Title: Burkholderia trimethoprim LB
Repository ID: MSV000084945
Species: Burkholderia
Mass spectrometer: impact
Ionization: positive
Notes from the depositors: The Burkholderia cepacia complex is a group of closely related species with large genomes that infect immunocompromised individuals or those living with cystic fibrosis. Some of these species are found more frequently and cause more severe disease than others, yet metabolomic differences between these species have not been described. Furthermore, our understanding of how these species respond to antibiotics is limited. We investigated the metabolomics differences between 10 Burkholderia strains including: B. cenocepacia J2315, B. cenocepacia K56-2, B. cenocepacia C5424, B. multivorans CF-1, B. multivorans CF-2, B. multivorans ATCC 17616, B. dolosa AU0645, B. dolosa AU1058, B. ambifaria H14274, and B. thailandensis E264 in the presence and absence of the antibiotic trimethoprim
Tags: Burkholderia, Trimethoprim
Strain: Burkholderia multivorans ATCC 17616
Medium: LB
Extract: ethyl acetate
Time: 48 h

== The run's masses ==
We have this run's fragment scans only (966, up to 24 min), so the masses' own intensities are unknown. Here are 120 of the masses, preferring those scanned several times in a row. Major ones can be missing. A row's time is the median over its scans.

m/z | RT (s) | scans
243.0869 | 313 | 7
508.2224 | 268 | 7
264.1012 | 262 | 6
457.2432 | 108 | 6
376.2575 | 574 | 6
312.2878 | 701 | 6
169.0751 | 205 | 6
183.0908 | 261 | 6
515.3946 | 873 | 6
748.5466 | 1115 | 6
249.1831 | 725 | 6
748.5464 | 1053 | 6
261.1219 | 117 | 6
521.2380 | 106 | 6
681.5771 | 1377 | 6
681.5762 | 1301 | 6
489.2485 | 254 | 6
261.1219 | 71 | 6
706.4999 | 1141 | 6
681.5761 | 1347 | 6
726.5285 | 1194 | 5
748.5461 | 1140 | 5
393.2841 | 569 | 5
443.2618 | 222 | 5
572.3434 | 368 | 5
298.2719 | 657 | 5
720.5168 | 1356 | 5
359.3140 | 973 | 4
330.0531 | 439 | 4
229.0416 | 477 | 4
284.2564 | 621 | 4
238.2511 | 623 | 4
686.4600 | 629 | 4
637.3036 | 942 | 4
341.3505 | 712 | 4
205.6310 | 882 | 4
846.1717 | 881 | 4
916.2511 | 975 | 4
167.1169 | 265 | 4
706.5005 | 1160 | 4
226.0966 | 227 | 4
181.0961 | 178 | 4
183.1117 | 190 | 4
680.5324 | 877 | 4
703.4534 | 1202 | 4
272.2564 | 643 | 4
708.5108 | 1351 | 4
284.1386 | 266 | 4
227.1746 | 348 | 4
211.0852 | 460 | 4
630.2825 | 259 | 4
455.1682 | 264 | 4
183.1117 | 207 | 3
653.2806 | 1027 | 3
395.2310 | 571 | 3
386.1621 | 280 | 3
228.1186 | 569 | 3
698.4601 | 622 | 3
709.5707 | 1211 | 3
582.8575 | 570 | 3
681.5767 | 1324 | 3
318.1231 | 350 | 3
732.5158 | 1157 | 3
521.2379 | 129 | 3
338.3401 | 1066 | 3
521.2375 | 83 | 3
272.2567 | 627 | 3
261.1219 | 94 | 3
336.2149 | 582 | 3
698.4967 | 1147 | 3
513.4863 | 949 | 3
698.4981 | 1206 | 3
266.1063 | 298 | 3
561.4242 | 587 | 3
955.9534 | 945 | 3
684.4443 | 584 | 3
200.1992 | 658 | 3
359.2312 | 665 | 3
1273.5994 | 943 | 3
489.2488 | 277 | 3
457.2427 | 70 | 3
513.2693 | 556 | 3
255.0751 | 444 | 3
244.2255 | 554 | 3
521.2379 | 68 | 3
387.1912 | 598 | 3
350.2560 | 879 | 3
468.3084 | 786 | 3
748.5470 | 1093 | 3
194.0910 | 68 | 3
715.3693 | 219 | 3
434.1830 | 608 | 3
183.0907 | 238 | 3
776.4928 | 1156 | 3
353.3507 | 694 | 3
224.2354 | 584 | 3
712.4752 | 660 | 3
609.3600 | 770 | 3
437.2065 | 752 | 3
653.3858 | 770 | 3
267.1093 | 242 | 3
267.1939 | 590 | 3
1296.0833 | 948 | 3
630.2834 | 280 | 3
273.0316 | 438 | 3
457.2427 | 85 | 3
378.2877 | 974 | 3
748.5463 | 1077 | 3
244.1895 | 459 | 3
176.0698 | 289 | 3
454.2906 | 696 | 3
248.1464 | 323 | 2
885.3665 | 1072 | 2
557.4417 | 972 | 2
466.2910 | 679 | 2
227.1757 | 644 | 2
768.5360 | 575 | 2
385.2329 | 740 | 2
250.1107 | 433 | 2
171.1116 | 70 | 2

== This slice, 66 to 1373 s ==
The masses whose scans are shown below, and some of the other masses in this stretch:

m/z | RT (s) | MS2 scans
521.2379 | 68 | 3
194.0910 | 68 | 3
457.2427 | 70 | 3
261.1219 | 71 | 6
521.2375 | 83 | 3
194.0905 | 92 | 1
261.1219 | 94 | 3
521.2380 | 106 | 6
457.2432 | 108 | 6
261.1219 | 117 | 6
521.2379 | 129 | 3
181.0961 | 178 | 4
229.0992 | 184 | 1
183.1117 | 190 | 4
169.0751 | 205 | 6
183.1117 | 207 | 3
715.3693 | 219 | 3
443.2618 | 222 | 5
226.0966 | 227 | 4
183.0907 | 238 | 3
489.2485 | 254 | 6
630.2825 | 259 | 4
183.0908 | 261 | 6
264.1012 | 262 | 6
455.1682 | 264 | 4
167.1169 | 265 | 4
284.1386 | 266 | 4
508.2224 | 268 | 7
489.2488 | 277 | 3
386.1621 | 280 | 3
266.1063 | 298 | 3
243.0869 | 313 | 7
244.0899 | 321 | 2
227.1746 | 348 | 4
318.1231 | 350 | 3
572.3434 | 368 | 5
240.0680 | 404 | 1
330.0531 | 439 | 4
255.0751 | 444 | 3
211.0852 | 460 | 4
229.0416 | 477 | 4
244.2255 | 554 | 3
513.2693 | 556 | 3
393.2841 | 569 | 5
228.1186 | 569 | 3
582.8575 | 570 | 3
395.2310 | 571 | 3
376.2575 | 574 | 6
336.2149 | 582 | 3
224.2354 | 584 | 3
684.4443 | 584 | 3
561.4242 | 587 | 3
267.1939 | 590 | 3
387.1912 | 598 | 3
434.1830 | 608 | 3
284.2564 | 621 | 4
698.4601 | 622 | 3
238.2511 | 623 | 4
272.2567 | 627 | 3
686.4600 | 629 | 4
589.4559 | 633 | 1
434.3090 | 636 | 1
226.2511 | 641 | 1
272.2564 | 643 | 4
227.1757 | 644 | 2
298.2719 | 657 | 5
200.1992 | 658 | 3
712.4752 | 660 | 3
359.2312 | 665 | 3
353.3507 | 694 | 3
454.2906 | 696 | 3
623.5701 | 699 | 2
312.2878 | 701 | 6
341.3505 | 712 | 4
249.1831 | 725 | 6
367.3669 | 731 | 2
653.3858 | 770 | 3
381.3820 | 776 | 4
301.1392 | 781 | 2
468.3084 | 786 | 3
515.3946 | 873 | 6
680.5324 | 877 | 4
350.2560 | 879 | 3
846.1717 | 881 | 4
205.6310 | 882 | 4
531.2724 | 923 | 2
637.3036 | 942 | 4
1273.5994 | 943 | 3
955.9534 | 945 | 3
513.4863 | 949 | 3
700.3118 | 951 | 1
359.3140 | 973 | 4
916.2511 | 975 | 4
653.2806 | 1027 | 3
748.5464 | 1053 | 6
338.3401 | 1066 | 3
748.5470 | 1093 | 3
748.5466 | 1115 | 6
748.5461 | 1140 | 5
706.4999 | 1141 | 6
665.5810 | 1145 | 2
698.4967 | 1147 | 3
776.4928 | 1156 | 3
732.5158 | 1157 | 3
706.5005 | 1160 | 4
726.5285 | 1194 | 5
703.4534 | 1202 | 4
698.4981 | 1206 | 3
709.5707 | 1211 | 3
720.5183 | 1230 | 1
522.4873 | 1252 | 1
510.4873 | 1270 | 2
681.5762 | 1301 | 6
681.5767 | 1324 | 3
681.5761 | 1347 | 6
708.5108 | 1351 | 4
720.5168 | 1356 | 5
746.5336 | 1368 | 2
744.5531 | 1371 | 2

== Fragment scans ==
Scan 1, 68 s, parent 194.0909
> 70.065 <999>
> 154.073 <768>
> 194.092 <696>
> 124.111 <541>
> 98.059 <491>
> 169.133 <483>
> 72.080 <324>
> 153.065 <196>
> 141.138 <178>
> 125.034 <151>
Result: By mass alone: 72.080 C4H10N+, 70.065 C4H8N+. Commonly read as 70.065 (proline immonium), though other structures fit.

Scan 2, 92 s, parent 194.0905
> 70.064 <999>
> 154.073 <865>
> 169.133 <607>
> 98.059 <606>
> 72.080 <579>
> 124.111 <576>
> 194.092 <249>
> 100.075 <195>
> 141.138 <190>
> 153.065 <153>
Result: By mass alone: 72.080 C4H10N+, 70.064 C4H8N+. Commonly read as 70.064 (proline immonium), though other structures fit.

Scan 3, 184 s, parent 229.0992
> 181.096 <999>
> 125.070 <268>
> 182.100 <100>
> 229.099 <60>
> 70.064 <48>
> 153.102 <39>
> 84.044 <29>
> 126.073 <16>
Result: Tentatively cyclo(methionylpropyl), CSCCC1NC(=O)C2CCCN2C1=O or a related isomer (C10H16N2O2S, [M+H]+). Confidence 0.60.
Fragment ions:
  70.064 C4H8N+ (C6H9NO2S lost)
  125.070 C6H9N2O+ (C4H8OS lost)
  181.096 C9H13N2O2+ (CH4S lost)
  229.099 C10H17N2O2S+ (precursor)

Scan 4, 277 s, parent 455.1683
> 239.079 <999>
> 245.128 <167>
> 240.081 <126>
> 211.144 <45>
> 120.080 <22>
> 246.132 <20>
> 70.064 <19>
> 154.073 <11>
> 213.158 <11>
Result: Best ion formula, uncertain: C24H24N4NaO4+. Confidence 0.58.

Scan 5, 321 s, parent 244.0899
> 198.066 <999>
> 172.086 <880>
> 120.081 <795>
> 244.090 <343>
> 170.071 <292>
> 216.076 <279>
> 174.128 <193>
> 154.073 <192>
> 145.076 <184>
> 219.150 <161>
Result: Tentatively lumichrome, Cc1cc2nc3[nH]c(=O)[nH]c(=O)c3nc2cc1C or a related isomer (C12H10N4O2, [M+H]+). What was isolated is the M+1 isotope of that ion. Confidence 0.67.

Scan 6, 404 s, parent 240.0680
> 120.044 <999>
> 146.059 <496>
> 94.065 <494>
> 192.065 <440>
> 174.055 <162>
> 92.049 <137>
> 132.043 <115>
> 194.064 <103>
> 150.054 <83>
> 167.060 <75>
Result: Tentatively Thiobutacin, CSC(CC(=O)c1ccccc1N)C(=O)O (C11H13NO3S, [M+H]+). Confidence 0.69.
Fragment ions:
  92.049 C6H6N+ (C5H8O3S lost)
  94.065 C6H8N+ (C5H6O3S lost)
  120.044 C7H6NO+ (C4H8O2S lost)
  132.043 C8H6NO+ (C3H8O2S lost)
  146.059 C9H8NO+ (C2H6O2S lost)
  150.054 C8H8NO2+ (C3H6OS lost)
  174.055 C10H8NO2+
  192.065 C10H10NO3+ (CH4S lost)
Ranked candidates for C11H13NO3S [M+H]+:
  Thiobutacin, CSC(CC(=O)c1ccccc1N)C(=O)O: 0.69
  4-anilino-2-methylsulfanyl-4-oxobutanoic acid, CSC(CC(=O)Nc1ccccc1)C(=O)O: 0.06
  not listed: 0.25

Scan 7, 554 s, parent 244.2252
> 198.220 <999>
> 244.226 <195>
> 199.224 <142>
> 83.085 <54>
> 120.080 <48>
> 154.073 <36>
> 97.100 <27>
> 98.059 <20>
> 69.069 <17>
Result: Likely formula C14H29NO2 ([M+H]+, ion C14H30NO2+). Confidence 0.86. Likely class: Carboxylic acids and derivatives.
Fragment ions:
  83.085 C6H11+ (C8H19NO2 lost)
  198.220 C13H28N+ (CH2O2 lost)
  244.226 C14H30NO2+ (precursor)
Ranked candidates for C14H29NO2 [M+H]+:
  2-Amino-tetradecanoic acid, CCCCCCCCCCCCC(N)C(=O)O: 0.45
  CC(C)CCCCCCCCCC(N)C(=O)O (in silico): 0.06
  not listed: 0.49

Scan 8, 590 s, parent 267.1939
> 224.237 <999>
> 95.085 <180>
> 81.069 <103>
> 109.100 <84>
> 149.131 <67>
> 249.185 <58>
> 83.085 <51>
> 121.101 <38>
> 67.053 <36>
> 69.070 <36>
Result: Best ion formula, uncertain: C16H27O3+. This spectrum alone may not be enough to confirm it. Some main peaks are unassigned, so the spectrum may be mixed.

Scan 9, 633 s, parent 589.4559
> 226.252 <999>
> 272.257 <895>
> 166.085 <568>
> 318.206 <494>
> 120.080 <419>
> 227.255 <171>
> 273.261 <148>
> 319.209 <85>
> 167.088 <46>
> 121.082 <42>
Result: Likely formula C35H60N2O5 ([M+H]+, ion C35H61N2O5+). Confidence 0.75.
Fragment ions:
  120.080 C8H10N+
  166.085 C9H12NO2+
  226.252 C15H32N+
  272.257 C16H34NO2+
  318.206 C19H28NO3+

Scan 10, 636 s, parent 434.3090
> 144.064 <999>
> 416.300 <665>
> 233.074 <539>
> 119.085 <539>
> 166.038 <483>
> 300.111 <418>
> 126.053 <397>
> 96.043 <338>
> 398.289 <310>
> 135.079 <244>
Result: Best ion formula, uncertain: C22H44NO7+. Confidence 0.72.
Fragment ions:
  96.043 C5H6NO+
  119.085 C9H11+
  135.079 C9H11O+
  144.064 C6H10NO3+
  398.289 C22H40NO5+ (2 H2O lost)
  416.300 C22H42NO6+ (H2O lost)
Ranked candidates for C22H43NO7 [M+H]+:
  CCCCCCCCCCCCCC(O)CC(=O)NC1C(O)OC(CO)C(O)C1O (in silico): 0.06
  CCCCCCCCCCCCCC(=O)NC1C(OCCO)OC(CO)C(O)C1O: 0.05
  CCCCCCCCCCCCCCC(O)C(=O)NC1C(O)OC(CO)C(O)C1O (in silico): 0.03
  not listed: 0.86

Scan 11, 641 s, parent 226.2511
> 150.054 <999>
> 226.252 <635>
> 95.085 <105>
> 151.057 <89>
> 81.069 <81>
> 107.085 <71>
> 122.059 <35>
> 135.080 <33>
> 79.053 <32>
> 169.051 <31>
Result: Best ion formula, uncertain: C15H32N+. Some main peaks are unassigned, so the spectrum may be mixed.

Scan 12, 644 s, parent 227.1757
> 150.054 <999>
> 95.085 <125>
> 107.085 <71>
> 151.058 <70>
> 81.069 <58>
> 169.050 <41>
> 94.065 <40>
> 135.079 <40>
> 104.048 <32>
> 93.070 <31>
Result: By mass alone: 107.085 C8H11+, 95.085 C7H11+, 81.069 C6H9+.

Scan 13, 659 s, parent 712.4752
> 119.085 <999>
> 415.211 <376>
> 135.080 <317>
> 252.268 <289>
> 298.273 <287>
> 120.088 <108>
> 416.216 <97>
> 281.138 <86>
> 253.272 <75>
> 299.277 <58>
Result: By mass alone: 119.085 C9H11+.

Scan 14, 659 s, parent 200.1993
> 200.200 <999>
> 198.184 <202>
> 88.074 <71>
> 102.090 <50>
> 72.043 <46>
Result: Likely formula C12H25NO ([M+H]+, ion C12H26NO+).

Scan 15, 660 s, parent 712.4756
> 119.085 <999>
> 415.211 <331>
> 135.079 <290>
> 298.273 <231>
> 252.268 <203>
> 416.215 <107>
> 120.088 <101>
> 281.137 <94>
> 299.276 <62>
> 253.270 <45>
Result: By mass alone: 119.085 C9H11+. Formula candidates: C42H66NO8+ 0.22.

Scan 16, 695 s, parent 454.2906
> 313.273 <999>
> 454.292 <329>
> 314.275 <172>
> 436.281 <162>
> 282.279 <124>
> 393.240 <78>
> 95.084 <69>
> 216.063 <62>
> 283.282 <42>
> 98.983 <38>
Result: LPE 16:0, C21H44NO7P, [M+H]+; lysophosphatidylethanolamine by its class-specific fragments. Branching and the place of the chain on the backbone are not determined.
Fragment ions:
  95.084 C7H11+
  216.063 C5H15NO6P+
  282.279 C18H36NO+ (C3H9O6P lost)
  313.273 C19H37O3+ (C2H8NO4P lost)
  393.240 C19H38O6P+ (C2H7NO lost)
  436.281 C21H43NO6P+ (H2O lost)
  454.292 C21H45NO7P+ (precursor)

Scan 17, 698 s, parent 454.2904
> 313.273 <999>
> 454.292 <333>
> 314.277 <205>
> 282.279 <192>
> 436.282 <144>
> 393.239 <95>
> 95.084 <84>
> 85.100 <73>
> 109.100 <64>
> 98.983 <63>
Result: Fragments are those of a lysophosphatidylethanolamine. Mass fits LPE 16:0, C21H44NO7P, as [M+H]+. Branching and the place of the chain on the backbone are not determined.
Fragment ions:
  85.100 C6H13+
  95.084 C7H11+
  98.983 H4O4P+
  109.100 C8H13+
  282.279 C18H36NO+ (C3H9O6P lost)
  313.273 C19H37O3+ (C2H8NO4P lost)
  393.239 C19H38O6P+ (C2H7NO lost)
  436.282 C21H43NO6P+ (H2O lost)
  454.292 C21H45NO7P+ (precursor)

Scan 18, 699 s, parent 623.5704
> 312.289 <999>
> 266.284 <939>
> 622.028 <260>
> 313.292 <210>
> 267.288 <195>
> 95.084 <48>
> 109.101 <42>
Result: The ion is C38H75N2O4+. Confidence 0.96.
Fragment ions:
  95.084 C7H11+
  109.101 C8H13+
  266.284 C18H36N+
  312.289 C19H38NO2+

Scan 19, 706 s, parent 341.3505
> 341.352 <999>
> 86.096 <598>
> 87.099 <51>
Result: Likely formula C21H44N2O ([M+H]+, ion C21H45N2O+). Confidence 0.97.
Fragment ions:
  86.096 C5H12N+
  341.352 C21H45N2O+ (precursor)
Ranked candidates for C21H44N2O [M+H]+:
  N-(5-aminopentyl)hexadecanamide, CCCCCCCCCCCCCCCC(=O)NCCCCCN (in silico): 0.11
  not listed: 0.89

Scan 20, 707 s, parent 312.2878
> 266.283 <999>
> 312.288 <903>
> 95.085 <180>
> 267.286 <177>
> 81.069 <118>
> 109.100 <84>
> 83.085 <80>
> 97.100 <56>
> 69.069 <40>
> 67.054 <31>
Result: Likely formula C19H37NO2 ([M+H]+, ion C19H38NO2+). Confidence 0.96. Likely class: Carboxylic acids and derivatives.
Fragment ions:
  81.069 C6H9+
  83.085 C6H11+
  95.085 C7H11+
  97.100 C7H13+
  109.100 C8H13+
  266.283 C18H36N+ (CH2O2 lost)
  312.288 C19H38NO2+ (precursor)

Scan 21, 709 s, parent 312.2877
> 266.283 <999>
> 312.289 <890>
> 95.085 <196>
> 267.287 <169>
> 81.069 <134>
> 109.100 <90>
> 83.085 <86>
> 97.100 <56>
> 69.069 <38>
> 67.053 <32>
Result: Likely formula C19H37NO2 ([M+H]+, ion C19H38NO2+). Confidence 0.96.
Fragment ions:
  81.069 C6H9+
  83.085 C6H11+
  95.085 C7H11+
  97.100 C7H13+
  109.100 C8H13+
  266.283 C18H36N+ (CH2O2 lost)
  312.289 C19H38NO2+ (precursor)

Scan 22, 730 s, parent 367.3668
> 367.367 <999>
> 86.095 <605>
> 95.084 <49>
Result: Likely formula C23H46N2O ([M+H]+, ion C23H47N2O+). Confidence 0.78.
Fragment ions:
  86.095 C5H12N+
  95.084 C7H11+
  367.367 C23H47N2O+ (precursor)

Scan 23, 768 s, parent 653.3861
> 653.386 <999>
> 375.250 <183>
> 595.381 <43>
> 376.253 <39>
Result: Best ion formula, uncertain: C32H59O13+. What was isolated is the M+2 isotope of that ion.

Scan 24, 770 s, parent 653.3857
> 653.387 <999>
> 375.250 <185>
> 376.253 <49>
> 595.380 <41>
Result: Best ion formula, uncertain: C32H59O13+. What was isolated is the M+2 isotope of that ion.

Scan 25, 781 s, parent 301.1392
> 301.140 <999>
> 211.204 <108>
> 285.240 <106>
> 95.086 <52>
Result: Best ion formula, uncertain: C16H22NaO4+. This scan alone may not settle the call.

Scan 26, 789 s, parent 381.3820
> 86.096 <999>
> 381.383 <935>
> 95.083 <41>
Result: The ion is C24H49N2O+. This scan alone may not settle the call. Confidence 0.92.
Fragment ions:
  86.096 C5H12N+
  381.383 C24H49N2O+ (precursor)

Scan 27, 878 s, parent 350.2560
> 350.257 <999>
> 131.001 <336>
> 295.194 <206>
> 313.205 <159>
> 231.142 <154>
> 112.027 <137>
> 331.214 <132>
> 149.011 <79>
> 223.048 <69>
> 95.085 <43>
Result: By mass alone: 95.085 C7H11+.

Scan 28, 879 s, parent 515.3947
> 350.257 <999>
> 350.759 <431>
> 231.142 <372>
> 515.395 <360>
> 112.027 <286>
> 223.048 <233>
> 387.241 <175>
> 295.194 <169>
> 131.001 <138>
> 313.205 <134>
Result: Unknown.

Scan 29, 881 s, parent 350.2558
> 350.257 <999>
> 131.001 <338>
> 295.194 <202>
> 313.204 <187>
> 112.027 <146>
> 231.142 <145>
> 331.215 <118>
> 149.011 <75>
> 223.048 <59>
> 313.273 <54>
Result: Not annotated.

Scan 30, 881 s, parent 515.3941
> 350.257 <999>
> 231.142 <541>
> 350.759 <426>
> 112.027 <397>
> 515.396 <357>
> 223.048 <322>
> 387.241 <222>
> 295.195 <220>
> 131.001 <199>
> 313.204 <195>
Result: Not annotated.

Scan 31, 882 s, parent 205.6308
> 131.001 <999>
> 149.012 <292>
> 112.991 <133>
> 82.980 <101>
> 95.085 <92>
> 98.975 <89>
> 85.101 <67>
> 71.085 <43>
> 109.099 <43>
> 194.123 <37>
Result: No annotation.

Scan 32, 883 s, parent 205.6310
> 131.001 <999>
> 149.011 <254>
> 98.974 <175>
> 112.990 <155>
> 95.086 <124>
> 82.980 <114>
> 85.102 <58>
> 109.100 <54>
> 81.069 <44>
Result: No confident match or formula.

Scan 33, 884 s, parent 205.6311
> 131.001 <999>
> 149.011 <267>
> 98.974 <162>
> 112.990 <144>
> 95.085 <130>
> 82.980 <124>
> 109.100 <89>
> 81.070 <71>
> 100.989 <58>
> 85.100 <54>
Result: Unknown.

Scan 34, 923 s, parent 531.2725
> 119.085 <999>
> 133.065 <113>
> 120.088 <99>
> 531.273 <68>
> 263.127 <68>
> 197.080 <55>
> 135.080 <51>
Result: By mass alone: 135.080 C9H11O+, 119.085 C9H11+.

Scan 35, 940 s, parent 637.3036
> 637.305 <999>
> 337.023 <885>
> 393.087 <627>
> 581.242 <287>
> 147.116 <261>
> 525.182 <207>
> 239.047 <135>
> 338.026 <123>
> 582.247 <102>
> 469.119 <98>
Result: Best ion formula, uncertain: C33H51O8P2+. Confidence 0.58.
Fragment ions:
  147.116 C11H15+
  393.087 C15H23O8P2+
  581.242 C29H43O8P2+ (C4H8 lost)
  637.305 C33H51O8P2+ (precursor)
Ranked candidates for C33H50O8P2 [M+H]+:
  CC(C)(C)c1ccc(OP2(=O)OCC3(CO2)COP(=O)(Oc2ccc(C(C)(C)C)cc2C(C)(C)C)OC3)c(C(C)(C)C)c1: 0.47
  not listed: 0.53

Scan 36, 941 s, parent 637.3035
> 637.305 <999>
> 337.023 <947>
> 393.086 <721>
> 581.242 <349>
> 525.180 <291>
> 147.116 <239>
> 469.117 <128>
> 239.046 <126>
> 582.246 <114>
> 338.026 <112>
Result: Best ion formula, uncertain: C33H51O8P2+. Confidence 0.58.
Fragment ions:
  147.116 C11H15+
  239.046 C11H12O4P+
  393.086 C15H23O8P2+
  469.117 C21H27O8P2+ (C12H24 lost)
  525.180 C25H35O8P2+ (C8H16 lost)
  581.242 C29H43O8P2+ (C4H8 lost)
  637.305 C33H51O8P2+ (precursor)
Ranked candidates for C33H50O8P2 [M+H]+:
  CC(C)(C)c1ccc(OP2(=O)OCC3(CO2)COP(=O)(Oc2ccc(C(C)(C)C)cc2C(C)(C)C)OC3)c(C(C)(C)C)c1: 0.47
  not listed: 0.53

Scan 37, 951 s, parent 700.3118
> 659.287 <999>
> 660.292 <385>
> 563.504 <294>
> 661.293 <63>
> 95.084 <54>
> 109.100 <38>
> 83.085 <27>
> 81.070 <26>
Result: By mass alone: 95.084 C7H11+. Formula candidates: C33H50NO15+ 0.11.

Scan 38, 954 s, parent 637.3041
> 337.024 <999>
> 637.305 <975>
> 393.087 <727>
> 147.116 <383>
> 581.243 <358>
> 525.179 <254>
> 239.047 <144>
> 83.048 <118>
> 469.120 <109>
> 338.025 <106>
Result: Likely formula C33H50O8P2 ([M+H]+, ion C33H51O8P2+). Confidence 0.80.
Fragment ions:
  83.048 C5H7O+
  147.116 C11H15+
  525.179 C25H35O8P2+ (C8H16 lost)
  581.243 C29H43O8P2+ (C4H8 lost)
  637.305 C33H51O8P2+ (precursor)
Ranked candidates for C33H50O8P2 [M+H]+:
  CC(C)(C)c1ccc(OP2(=O)OCC3(CO2)COP(=O)(Oc2ccc(C(C)(C)C)cc2C(C)(C)C)OC3)c(C(C)(C)C)c1: 0.48
  not listed: 0.52

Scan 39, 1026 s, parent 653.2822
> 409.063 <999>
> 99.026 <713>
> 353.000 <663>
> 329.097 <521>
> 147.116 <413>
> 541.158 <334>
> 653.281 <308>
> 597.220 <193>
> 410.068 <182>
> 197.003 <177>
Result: C36H40F3N2O6+ fits the precursor's mass; [M+H]+ of C36H39F3N2O6. Structure not assigned.
Fragment ions:
  99.026 C2H5F2O2+
  147.116 C11H15+
  541.158 C28H24F3N2O6+ (C8H16 lost)
  597.220 C32H32F3N2O6+ (C4H8 lost)
  653.281 C36H40F3N2O6+ (precursor)

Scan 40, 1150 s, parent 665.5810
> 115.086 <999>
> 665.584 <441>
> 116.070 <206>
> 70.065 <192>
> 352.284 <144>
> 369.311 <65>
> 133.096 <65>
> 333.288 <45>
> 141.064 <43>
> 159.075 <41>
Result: Likely formula C40H76N2O5 ([M+H]+, ion C40H77N2O5+). Confidence 0.98.
Fragment ions:
  70.065 C4H8N+
  115.086 C5H11N2O+
  116.070 C5H10NO2+
  133.096 C5H13N2O2+
  141.064 C6H9N2O2+
  159.075 C6H11N2O3+
  333.288 C21H37N2O+
  352.284 C21H38NO3+
  369.311 C21H41N2O3+
  665.584 C40H77N2O5+ (precursor)
Ranked candidates for C40H76N2O5 [M+H]+:
  CCCCCCCCCCCCCC(CC(=O)NC(CCCN)C(=O)O)OC(=O)CCCCCCCCCC1CC1CCCCCC: 0.47
  CCCCCCCCCC=CCCCCCCCC(=O)OC(CCCCCCCC)CCCCCCC(=O)NC(CCCN)C(=O)O: 0.12
  CCCCCCC=CCCCCCCCC(=O)OC(CCCCCCCCCC)CCCCCCCC(=O)NC(CCCN)C(=O)O: 0.03
  not listed: 0.38

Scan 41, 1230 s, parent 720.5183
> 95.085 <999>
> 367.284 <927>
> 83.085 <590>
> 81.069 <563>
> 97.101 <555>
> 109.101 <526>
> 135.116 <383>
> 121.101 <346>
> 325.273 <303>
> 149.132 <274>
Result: Likely formula C38H74NO9P ([M+H]+, ion C38H75NO9P+). Confidence 0.91. Likely class: Glycerophospholipids.
Fragment ions:
  81.069 C6H9+
  83.085 C6H11+
  95.085 C7H11+
  97.101 C7H13+
  109.101 C8H13+
  121.101 C9H13+
  135.116 C10H15+
  149.132 C11H17+
  325.273 C20H37O3+

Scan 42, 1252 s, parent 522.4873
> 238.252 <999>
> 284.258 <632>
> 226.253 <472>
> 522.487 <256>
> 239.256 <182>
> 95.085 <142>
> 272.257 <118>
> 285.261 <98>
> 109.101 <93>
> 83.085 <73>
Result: Formula candidates: C33H64NO3+ 0.85. Top candidate: [M+H]+ of C33H63NO3. Assuming C33H64NO3+: assigned ions: 284.258 C17H34NO2+, 272.257 C16H34NO2+, 238.252 C16H32N+, 226.253 C15H32N+, 109.101 C8H13+, 95.085 C7H11+, 83.085 C6H11+.

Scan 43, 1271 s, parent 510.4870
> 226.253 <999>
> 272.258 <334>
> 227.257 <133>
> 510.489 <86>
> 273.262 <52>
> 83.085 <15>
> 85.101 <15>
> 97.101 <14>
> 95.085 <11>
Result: [M+H]+ of C32H63NO3; probably 2-(hexadecanoylamino)hexadecanoic acid, CCCCCCCCCCCCCCCC(=O)NC(CCCCCCCCCCCCCC)C(=O)O or a near isomer. Confidence 0.79. Likely class: Carboxylic acids and derivatives.
Fragment ions:
  226.253 C15H32N+
  272.258 C16H34NO2+
  510.489 C32H64NO3+ (precursor)

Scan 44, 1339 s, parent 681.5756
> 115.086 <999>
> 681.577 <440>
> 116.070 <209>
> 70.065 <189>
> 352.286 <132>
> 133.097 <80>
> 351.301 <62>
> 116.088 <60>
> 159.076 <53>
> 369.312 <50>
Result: Tentatively CCCCCCCCCCCCCC(CC(=O)NC(CCCN)C(=O)O)OC(=O)CC(O)CCCCCCCC1CC1CCCCCC or a related isomer (C40H76N2O6, [M+H]+). Confidence 0.53. Likely class: Carboxylic acids and derivatives.
Fragment ions:
  70.065 C4H8N+
  115.086 C5H11N2O+
  116.070 C5H10NO2+
  133.097 C5H13N2O2+
  159.076 C6H11N2O3+
  351.301 C26H39+
  352.286 C24H36N2+•
  369.312 C26H41O+
  681.577 C40H77N2O6+ (precursor)

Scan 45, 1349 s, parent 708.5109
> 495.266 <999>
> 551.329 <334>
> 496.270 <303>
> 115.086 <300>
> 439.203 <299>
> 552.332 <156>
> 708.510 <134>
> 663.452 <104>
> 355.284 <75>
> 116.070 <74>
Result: Best ion formula, uncertain: C37H75NO9P+. This scan alone may not settle the call. Confidence 0.61.
Fragment ions:
  116.070 C5H10NO2+
  495.266 C23H44O9P+
  551.329 C27H52O9P+ (C10H23N lost)
  663.452 C35H68O9P+ (C2H7N lost)
  708.510 C37H75NO9P+ (precursor)

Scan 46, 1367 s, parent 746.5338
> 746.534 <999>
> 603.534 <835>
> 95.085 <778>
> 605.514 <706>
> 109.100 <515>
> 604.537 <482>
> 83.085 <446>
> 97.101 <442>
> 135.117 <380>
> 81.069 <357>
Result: Likely formula C40H76NO9P ([M+H]+, ion C40H77NO9P+). Confidence 0.73. Likely class: Glycerophospholipids.
Fragment ions:
  81.069 C6H9+
  83.085 C6H11+
  95.085 C7H11+
  97.101 C7H13+
  109.100 C8H13+
  135.117 C10H15+
  603.534 C39H71O4+ (CH6NO5P lost)
  605.514 C38H69O5+ (C2H8NO4P lost)
  746.534 C40H77NO9P+ (precursor)

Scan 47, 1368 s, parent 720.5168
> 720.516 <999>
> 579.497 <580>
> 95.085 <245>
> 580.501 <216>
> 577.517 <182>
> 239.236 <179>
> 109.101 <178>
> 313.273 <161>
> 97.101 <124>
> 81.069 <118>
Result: Best ion formula, uncertain: C38H75NO9P+. Confidence 0.57.
Fragment ions:
  81.069 C6H9+
  95.085 C7H11+
  97.101 C7H13+
  109.101 C8H13+
  239.236 C16H31O+
  313.273 C19H37O3+
  577.517 C37H69O4+ (CH6NO5P lost)
  579.497 C36H67O5+ (C2H8NO4P lost)
  720.516 C38H75NO9P+ (precursor)

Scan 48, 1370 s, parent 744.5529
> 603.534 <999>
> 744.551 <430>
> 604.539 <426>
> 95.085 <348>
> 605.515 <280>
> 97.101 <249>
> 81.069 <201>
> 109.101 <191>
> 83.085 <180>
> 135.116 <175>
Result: Fragments are those of a phosphatidylethanolamine. Mass fits PE 36:2, C41H78NO8P, as [M+H]+.
Fragment ions:
  81.069 C6H9+
  83.085 C6H11+
  95.085 C7H11+
  97.101 C7H13+
  109.101 C8H13+
  135.116 C10H15+
  603.534 C39H71O4+ (C2H8NO4P lost)
  744.551 C41H79NO8P+ (precursor)

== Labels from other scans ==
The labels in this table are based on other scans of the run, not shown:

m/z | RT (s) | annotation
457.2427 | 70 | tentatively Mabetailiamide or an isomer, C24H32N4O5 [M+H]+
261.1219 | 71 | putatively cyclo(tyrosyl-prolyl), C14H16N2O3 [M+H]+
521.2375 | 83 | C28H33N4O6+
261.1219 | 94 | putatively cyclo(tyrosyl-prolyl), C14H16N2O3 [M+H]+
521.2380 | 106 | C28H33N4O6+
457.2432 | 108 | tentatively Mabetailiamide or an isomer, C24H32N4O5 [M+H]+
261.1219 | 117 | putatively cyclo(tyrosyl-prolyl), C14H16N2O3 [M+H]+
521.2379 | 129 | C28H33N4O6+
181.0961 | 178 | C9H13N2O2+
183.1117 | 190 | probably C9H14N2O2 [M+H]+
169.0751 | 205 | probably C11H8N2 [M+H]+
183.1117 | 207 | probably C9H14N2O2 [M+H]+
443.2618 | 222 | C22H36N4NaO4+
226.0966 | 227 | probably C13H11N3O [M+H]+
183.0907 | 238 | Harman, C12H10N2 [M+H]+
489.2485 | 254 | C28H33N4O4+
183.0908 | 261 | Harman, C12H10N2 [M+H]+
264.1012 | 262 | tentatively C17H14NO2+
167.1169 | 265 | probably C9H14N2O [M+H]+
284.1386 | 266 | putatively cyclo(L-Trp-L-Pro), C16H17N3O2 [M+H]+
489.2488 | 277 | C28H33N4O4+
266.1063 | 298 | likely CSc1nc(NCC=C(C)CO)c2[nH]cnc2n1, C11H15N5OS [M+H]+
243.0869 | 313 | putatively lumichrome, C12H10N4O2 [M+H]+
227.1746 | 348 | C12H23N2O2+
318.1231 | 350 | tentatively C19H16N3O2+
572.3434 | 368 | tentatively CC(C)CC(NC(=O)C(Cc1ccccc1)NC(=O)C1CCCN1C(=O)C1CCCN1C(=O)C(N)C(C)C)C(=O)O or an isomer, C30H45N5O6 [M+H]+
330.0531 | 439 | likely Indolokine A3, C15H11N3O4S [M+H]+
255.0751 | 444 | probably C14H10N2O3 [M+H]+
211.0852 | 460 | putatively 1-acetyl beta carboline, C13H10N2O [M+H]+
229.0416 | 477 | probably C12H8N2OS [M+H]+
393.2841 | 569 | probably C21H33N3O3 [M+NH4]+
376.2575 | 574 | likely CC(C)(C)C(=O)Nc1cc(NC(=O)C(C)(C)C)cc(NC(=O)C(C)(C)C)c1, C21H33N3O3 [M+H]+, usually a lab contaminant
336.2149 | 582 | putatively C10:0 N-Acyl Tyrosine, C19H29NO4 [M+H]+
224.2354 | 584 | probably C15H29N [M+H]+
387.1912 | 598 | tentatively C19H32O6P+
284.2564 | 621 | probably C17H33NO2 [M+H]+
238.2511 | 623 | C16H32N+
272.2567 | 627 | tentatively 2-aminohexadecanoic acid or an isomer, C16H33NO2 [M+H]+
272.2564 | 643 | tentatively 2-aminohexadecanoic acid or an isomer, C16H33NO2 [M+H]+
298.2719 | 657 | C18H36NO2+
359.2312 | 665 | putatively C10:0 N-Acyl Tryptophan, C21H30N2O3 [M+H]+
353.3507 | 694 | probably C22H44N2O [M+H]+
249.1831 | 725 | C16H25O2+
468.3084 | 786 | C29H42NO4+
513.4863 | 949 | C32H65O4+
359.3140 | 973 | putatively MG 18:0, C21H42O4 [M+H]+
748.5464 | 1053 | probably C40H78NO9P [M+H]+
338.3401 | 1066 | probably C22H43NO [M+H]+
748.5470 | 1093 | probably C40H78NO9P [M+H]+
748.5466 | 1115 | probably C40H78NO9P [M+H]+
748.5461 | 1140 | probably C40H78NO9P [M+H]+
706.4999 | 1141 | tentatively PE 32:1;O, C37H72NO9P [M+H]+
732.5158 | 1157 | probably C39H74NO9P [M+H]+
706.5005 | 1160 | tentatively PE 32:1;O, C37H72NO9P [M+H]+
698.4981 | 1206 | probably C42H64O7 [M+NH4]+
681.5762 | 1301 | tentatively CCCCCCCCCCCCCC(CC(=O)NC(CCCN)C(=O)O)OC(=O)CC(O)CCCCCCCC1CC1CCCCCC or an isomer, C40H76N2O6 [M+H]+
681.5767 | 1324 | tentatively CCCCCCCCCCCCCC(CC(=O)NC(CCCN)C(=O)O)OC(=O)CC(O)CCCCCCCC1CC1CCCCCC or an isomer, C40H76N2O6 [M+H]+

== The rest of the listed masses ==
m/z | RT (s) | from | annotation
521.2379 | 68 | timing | probably [2M+H]+ of the molecule that gives 261.1219 (putatively cyclo(tyrosyl-prolyl))
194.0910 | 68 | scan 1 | unknown
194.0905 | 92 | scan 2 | unknown
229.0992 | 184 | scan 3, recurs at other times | tentatively cyclo(methionylpropyl) or an isomer, C10H16N2O2S [M+H]+ (perhaps background, or a peak's tail)
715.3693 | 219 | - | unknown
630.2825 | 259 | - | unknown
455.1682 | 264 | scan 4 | tentatively C24H24N4NaO4+
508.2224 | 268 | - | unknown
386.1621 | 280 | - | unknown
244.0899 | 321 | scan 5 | perhaps an isotope peak of C12H11N4O2+
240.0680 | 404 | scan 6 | tentatively Thiobutacin, C11H13NO3S [M+H]+
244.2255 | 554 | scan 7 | probably C14H29NO2 [M+H]+
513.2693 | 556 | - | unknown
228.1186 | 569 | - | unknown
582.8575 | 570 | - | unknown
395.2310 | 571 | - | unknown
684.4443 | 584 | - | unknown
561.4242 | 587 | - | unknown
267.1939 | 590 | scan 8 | tentatively C16H27O3+ (the spectrum may be mixed)
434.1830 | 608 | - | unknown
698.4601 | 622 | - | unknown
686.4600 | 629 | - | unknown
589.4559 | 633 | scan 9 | probably C35H60N2O5 [M+H]+
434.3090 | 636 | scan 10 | tentatively C22H44NO7+
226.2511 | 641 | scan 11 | tentatively C15H32N+ (the spectrum may be mixed)
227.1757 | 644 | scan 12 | unknown
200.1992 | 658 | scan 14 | probably C12H25NO [M+H]+
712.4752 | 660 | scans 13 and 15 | unknown
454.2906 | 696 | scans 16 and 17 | LPE 16:0, C21H44NO7P [M+H]+
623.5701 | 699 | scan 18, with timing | probably [2M+H]+ of the molecule that gives 312.2878 (C19H37NO2)
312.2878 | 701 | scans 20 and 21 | probably C19H37NO2 [M+H]+
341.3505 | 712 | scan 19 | probably C21H44N2O [M+H]+
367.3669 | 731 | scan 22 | probably C23H46N2O [M+H]+
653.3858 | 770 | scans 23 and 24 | perhaps an isotope peak of C32H59O13+
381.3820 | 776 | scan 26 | probably C24H49N2O+
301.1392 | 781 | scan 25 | tentatively C16H22NaO4+
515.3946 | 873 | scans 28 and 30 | unknown
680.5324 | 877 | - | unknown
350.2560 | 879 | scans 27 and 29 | unknown
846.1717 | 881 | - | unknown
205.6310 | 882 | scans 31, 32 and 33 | unknown
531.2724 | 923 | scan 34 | unknown
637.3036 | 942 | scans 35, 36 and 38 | probably C33H50O8P2 [M+H]+
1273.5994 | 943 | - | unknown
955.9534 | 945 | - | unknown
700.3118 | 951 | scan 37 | unknown
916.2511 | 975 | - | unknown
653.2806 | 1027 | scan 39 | probably C36H39F3N2O6 [M+H]+
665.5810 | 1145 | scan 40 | probably C40H76N2O5 [M+H]+
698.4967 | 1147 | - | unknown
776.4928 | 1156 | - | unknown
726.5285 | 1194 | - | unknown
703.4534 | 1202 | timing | probably [M+Na]+ of the molecule that gives 698.4981 (C42H64O7)
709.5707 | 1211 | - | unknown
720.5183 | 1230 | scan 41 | probably C38H74NO9P [M+H]+
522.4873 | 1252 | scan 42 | unknown
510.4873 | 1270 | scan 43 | likely 2-(hexadecanoylamino)hexadecanoic acid or an isomer, C32H63NO3 [M+H]+
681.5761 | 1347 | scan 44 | tentatively CCCCCCCCCCCCCC(CC(=O)NC(CCCN)C(=O)O)OC(=O)CC(O)CCCCCCCC1CC1CCCCCC or an isomer, C40H76N2O6 [M+H]+
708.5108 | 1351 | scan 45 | tentatively C37H75NO9P+
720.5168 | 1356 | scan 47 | tentatively C38H75NO9P+
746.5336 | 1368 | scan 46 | probably C40H76NO9P [M+H]+
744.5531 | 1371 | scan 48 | PE 36:2, C41H78NO8P [M+H]+

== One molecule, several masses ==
- At 71 s, 2 masses probably come from one molecule, putatively cyclo(tyrosyl-prolyl) (C14H16N2O3): 261.1219 [M+H]+ and 521.2379 [2M+H]+.
- At 701 s, 2 masses probably come from one molecule, C19H37NO2: 312.2878 [M+H]+ and 623.5701 [2M+H]+.
- At 1206 s, 2 masses probably come from one molecule, C42H64O7: 698.4981 [M+NH4]+ and 703.4534 [M+Na]+.